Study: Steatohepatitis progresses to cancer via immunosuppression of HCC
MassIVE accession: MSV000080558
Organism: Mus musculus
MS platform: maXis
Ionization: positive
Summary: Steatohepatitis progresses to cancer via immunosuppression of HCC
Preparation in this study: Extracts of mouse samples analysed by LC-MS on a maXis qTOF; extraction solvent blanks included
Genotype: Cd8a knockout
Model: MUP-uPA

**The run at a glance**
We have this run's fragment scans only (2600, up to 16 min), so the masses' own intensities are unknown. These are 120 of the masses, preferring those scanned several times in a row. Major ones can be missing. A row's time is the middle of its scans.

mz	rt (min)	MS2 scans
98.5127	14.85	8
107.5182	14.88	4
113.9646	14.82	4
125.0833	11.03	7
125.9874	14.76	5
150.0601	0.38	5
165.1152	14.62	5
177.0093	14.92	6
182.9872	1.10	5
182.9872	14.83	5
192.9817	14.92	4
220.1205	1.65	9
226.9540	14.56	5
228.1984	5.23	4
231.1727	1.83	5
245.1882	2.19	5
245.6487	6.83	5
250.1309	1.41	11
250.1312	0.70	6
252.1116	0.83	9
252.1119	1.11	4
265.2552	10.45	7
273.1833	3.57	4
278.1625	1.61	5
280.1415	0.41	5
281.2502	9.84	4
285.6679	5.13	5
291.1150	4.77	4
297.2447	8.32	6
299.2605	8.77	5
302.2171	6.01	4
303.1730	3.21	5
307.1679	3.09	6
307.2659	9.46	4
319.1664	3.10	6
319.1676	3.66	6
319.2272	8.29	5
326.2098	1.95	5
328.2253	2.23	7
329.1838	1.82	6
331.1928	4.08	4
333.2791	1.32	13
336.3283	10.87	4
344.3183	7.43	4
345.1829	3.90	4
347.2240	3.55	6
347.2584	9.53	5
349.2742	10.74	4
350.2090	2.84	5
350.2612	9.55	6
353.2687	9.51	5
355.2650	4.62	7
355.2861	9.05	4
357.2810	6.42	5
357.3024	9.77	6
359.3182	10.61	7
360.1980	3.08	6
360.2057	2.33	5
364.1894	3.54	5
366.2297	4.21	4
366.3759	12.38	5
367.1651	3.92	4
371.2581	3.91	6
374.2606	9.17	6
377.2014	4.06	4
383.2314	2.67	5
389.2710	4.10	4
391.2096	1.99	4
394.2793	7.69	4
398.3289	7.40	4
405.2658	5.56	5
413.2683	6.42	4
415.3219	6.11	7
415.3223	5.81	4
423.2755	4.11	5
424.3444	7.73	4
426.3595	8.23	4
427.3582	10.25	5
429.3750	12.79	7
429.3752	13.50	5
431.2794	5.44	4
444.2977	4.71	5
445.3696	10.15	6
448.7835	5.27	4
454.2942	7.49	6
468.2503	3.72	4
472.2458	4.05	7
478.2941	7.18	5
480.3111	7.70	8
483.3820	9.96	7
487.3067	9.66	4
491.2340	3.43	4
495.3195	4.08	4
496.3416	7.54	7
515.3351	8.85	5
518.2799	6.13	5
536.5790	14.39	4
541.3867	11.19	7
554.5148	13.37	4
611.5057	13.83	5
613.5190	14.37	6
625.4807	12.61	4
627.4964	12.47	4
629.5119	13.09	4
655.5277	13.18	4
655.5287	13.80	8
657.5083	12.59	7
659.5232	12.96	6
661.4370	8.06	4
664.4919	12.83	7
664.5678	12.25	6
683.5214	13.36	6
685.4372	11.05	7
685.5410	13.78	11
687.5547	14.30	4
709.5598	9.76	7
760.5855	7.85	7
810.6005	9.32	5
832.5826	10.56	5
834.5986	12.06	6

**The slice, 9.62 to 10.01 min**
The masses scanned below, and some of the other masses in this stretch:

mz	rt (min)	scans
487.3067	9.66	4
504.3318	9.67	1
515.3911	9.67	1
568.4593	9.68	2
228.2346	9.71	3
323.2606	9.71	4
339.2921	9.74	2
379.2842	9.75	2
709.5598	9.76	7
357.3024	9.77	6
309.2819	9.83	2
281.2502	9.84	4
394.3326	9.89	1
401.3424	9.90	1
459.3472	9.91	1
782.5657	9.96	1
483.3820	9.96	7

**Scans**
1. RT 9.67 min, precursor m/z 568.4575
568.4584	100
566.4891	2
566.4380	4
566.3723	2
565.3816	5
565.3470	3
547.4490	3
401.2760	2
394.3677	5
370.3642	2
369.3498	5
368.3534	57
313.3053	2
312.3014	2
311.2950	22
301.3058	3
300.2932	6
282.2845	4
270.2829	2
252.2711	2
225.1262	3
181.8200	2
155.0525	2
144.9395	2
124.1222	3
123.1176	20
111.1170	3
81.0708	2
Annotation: Ion C33H62NO6+, likely [M+H]+ of C33H61NO6; structure open. Confidence 0.78.
Peaks:
  568.4584: precursor
  394.3677: C25H48NO2+
  368.3534: C23H46NO2+
  311.2950: C20H39O2+
  225.1262: C16H17O+
  123.1176: C9H15+
  111.1170: C8H15+
  81.0708: C6H9+
Ranked candidates for C33H61NO6 [M+H]+:
  0.21 CCCCCCCCCCCCCCCCCC(=O)OCCN1C(C)(C)CC(OC(=O)CCC(=O)O)CC1(C)C (in silico)
  0.79 other

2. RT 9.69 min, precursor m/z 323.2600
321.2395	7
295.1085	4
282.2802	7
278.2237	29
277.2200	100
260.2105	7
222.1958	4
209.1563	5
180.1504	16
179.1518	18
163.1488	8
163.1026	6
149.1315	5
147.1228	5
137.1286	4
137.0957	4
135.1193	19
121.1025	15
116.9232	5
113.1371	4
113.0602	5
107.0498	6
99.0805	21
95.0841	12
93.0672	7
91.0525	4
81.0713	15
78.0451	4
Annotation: Tentative composition C20H35O3+. Some main peaks are unassigned, so the spectrum may be mixed.

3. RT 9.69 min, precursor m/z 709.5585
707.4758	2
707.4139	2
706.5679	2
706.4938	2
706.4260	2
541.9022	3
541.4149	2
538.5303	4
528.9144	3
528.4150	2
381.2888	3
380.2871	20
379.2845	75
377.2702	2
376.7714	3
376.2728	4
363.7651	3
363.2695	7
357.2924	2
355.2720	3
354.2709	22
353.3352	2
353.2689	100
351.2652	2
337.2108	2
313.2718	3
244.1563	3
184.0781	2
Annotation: Candidate ion formulas, none certain: C42H78O6P+, score 0.09.

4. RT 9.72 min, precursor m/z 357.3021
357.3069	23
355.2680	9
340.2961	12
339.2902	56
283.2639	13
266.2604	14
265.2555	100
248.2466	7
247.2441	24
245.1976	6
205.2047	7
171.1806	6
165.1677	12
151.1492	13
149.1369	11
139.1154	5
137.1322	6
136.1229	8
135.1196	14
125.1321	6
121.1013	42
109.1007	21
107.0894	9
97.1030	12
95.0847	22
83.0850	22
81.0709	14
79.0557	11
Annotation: Level 3: C21H40O4 | [M+H]+ | MG 18:1 or isomer. Double-bond position and branching are not determined. Class: monoacylglycerol.
Peaks:
  339.2902: C21H39O3+
  283.2639: C18H35O2+
  265.2555: C18H33O+
  247.2441: C18H31+
  151.1492: C11H19+
  137.1322: C10H17+
  125.1321: C9H17+
  121.1013: C9H13+
  109.1007: C8H13+
  95.0847: C7H11+
  83.0850: C6H11+
  81.0709: C6H9+
  79.0557: C6H7+

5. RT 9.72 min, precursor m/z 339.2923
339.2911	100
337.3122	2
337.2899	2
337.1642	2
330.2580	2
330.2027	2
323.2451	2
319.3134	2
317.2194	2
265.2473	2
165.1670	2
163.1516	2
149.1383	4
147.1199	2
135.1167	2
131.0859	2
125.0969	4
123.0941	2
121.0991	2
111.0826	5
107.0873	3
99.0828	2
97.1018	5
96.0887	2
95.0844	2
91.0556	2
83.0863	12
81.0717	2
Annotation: Elutes with scan 4, and together they fit one molecule, C21H40O4, as [M+H]+ there and [M+H-H2O]+ here. So this ion is probably C21H39O3+.

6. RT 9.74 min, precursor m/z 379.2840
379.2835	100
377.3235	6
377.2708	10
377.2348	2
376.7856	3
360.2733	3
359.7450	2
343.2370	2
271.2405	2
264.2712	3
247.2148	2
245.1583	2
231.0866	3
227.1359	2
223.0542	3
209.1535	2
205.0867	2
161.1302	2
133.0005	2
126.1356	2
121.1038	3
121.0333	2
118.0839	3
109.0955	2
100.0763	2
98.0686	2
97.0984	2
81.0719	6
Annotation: Appears at about the same time as scan 4, and the two masses fit one molecule, C21H40O4, as [M+H]+ there and [M+Na]+ here. The ion is then C21H40NaO4+.

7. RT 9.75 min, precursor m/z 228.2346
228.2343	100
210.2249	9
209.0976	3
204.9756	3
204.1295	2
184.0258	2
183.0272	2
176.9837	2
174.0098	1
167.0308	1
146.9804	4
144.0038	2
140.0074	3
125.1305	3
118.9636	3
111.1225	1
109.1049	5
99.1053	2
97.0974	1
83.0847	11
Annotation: Tentative composition C14H30NO+. A better scan would help confirm this.

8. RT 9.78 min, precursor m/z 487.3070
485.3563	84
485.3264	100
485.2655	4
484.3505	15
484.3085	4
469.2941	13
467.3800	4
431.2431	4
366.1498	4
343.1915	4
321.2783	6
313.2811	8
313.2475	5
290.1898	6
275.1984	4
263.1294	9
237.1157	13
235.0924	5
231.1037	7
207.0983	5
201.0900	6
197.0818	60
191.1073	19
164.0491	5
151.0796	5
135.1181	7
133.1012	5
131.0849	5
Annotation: Tentative composition C29H43O6+. A better scan would help confirm this. Some main peaks are unassigned, so the spectrum may be mixed.

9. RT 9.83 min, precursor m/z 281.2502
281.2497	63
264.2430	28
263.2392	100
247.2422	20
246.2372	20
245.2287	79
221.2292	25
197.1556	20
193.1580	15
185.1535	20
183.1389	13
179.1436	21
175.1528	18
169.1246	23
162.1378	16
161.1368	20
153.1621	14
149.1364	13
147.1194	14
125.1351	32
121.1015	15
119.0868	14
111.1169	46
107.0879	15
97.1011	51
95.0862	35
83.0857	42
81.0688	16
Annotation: The ion is C18H33O2+. Confidence 1.00. Class: Fatty Acyls.
Peaks:
  281.2497: precursor
  263.2392: C18H31O+
  245.2287: C18H29+
  197.1556: C12H21O2+
  193.1580: C13H21O+
  185.1535: C11H21O2+
  183.1389: C11H19O2+
  179.1436: C12H19O+
  153.1621: C11H21+
  121.1015: C9H13+
  119.0868: C9H11+
  111.1169: C8H15+
  97.1011: C7H13+
  95.0862: C7H11+
  83.0857: C6H11+
  81.0688: C6H9+

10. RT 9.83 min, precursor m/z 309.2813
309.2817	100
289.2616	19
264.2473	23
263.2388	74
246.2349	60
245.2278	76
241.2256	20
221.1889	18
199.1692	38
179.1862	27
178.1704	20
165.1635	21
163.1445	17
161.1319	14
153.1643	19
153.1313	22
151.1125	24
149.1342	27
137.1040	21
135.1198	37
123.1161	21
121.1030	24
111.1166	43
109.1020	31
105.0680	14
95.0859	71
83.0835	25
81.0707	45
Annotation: Probably FA 18:2 ethyl ester, C20H36O2, as [M+H]+. Confidence 0.75.
Peaks:
  309.2817: precursor
  263.2388: C18H31O+
  245.2278: C18H29+
  221.1889: C15H25O+
  199.1692: C12H23O2+
  165.1635: C12H21+
  161.1319: C12H17+
  153.1643: C11H21+
  151.1125: C10H15O+
  149.1342: C11H17+
  123.1161: C9H15+
  111.1166: C8H15+
  109.1020: C8H13+
  105.0680: C8H9+
  95.0859: C7H11+
  81.0707: C6H9+

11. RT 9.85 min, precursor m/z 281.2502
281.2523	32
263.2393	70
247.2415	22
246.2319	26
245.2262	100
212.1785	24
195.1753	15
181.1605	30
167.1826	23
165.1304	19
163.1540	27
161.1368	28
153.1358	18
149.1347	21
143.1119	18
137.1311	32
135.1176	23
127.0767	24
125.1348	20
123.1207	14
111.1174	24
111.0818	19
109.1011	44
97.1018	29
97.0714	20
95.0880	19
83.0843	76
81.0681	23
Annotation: The ion is C18H33O2+. Confidence 0.99.
Peaks:
  263.2393: C18H31O+
  245.2262: C18H29+
  195.1753: C13H23O+
  181.1605: C12H21O+
  137.1311: C10H17+
  135.1176: C10H15+
  127.0767: C7H11O2+
  111.1174: C8H15+
  111.0818: C7H11O+
  109.1011: C8H13+
  97.1018: C7H13+
  83.0843: C6H11+
  81.0681: C6H9+

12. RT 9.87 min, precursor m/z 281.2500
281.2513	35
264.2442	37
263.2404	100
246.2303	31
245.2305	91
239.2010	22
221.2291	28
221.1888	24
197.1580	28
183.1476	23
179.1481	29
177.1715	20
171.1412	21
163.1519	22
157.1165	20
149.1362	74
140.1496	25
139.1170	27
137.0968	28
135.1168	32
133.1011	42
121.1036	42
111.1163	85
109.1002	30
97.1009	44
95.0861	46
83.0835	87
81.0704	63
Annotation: The ion is C18H33O2+.

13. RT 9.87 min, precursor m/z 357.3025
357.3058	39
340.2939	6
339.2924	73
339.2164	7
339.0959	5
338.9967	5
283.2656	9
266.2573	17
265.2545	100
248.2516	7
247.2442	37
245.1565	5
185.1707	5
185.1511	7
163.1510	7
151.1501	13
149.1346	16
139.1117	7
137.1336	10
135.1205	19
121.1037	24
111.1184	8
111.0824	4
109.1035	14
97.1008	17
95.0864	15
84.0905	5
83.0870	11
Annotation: C21H40O4, [M+H]+: MG 18:1 or an isomer (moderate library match). Double-bond position and branching are not determined. (monoacylglycerol).
Peaks:
  339.2924: C21H39O3+
  283.2656: C18H35O2+
  265.2545: C18H33O+
  247.2442: C18H31+
  139.1117: C9H15O+
  137.1336: C10H17+
  111.1184: C8H15+
  97.1008: C7H13+
  95.0864: C7H11+
  83.0870: C6H11+

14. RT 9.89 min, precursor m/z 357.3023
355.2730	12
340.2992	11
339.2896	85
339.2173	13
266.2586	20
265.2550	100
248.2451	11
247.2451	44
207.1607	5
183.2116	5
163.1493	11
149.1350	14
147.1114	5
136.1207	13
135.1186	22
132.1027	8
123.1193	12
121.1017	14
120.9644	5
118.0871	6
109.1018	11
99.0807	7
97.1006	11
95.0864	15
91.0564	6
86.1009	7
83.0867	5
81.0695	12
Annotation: Ion C21H41O4+, likely [M+H]+ of C21H40O4; structure open. Confidence 0.95. Class: Glycerolipids.
Peaks:
  339.2896: C21H39O3+
  265.2550: C18H33O+
  207.1607: C10H23O4+
  183.2116: C13H27+
  163.1493: C12H19+
  121.1017: C9H13+
  109.1018: C8H13+
  99.0807: C6H11O+
  97.1006: C7H13+
  95.0864: C7H11+
  83.0867: C6H11+
  81.0695: C6H9+

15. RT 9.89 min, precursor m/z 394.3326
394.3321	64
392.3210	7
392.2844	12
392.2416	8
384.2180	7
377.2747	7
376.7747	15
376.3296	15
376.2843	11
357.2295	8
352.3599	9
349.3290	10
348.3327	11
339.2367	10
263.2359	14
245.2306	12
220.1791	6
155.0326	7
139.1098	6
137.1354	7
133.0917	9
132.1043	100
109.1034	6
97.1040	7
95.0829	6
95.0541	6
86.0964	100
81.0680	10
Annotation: Ion C24H44NO3+, likely [M+H]+ of C24H43NO3; structure open.

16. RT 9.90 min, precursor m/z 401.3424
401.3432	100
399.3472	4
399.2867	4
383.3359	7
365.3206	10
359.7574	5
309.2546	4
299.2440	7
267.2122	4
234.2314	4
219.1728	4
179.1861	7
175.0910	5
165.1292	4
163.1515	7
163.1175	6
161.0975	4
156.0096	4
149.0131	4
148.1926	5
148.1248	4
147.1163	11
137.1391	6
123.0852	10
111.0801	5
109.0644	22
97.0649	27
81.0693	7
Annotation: The ion is C27H45O2+.

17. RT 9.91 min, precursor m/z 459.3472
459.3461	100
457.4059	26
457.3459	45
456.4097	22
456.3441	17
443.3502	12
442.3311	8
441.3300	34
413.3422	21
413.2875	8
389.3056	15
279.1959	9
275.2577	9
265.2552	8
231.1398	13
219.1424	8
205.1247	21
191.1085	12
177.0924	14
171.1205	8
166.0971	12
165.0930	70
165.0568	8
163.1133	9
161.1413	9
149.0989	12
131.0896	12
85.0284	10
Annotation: The ion is C29H47O4+. A better scan would help confirm this. Some main peaks are unassigned, so the spectrum may be mixed.

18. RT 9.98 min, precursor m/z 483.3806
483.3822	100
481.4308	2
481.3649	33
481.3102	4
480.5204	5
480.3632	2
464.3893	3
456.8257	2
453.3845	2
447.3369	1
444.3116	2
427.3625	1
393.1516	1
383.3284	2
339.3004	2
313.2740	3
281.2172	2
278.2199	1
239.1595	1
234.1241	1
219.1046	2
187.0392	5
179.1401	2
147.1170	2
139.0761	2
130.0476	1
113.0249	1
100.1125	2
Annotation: Tentative composition C30H52NaO3+. A better scan would help confirm this.

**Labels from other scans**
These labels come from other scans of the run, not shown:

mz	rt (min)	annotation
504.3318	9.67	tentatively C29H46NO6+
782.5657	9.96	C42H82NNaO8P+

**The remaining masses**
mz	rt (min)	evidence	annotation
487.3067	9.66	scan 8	tentatively C29H43O6+ (the spectrum may be mixed)
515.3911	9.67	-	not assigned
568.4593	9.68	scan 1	probably C33H61NO6 [M+H]+
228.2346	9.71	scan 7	tentatively C14H30NO+
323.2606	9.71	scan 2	tentatively C20H35O3+ (the spectrum may be mixed)
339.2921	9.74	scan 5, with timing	probably [M+H-H2O]+ of the molecule that gives 357.3024 (tentatively MG 18:1 or an isomer)
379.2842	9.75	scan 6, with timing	probably [M+Na]+ of the molecule that gives 357.3024 (tentatively MG 18:1 or an isomer)
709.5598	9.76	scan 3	not assigned
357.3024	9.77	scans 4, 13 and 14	tentatively MG 18:1 or an isomer, C21H40O4 [M+H]+
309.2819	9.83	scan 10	likely FA 18:2 ethyl ester, C20H36O2 [M+H]+
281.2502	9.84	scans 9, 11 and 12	C18H33O2+
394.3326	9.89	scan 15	probably C24H43NO3 [M+H]+
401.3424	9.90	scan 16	probably C27H45O2+
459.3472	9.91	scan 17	probably C29H47O4+ (the spectrum may be mixed)
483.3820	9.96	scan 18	tentatively C30H52NaO3+

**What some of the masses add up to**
- At 9.77 min, 3 masses probably come from one molecule, tentatively MG 18:1 or an isomer (C21H40O4): 357.3024 [M+H]+, 379.2842 [M+Na]+ and 339.2921 [M+H-H2O]+.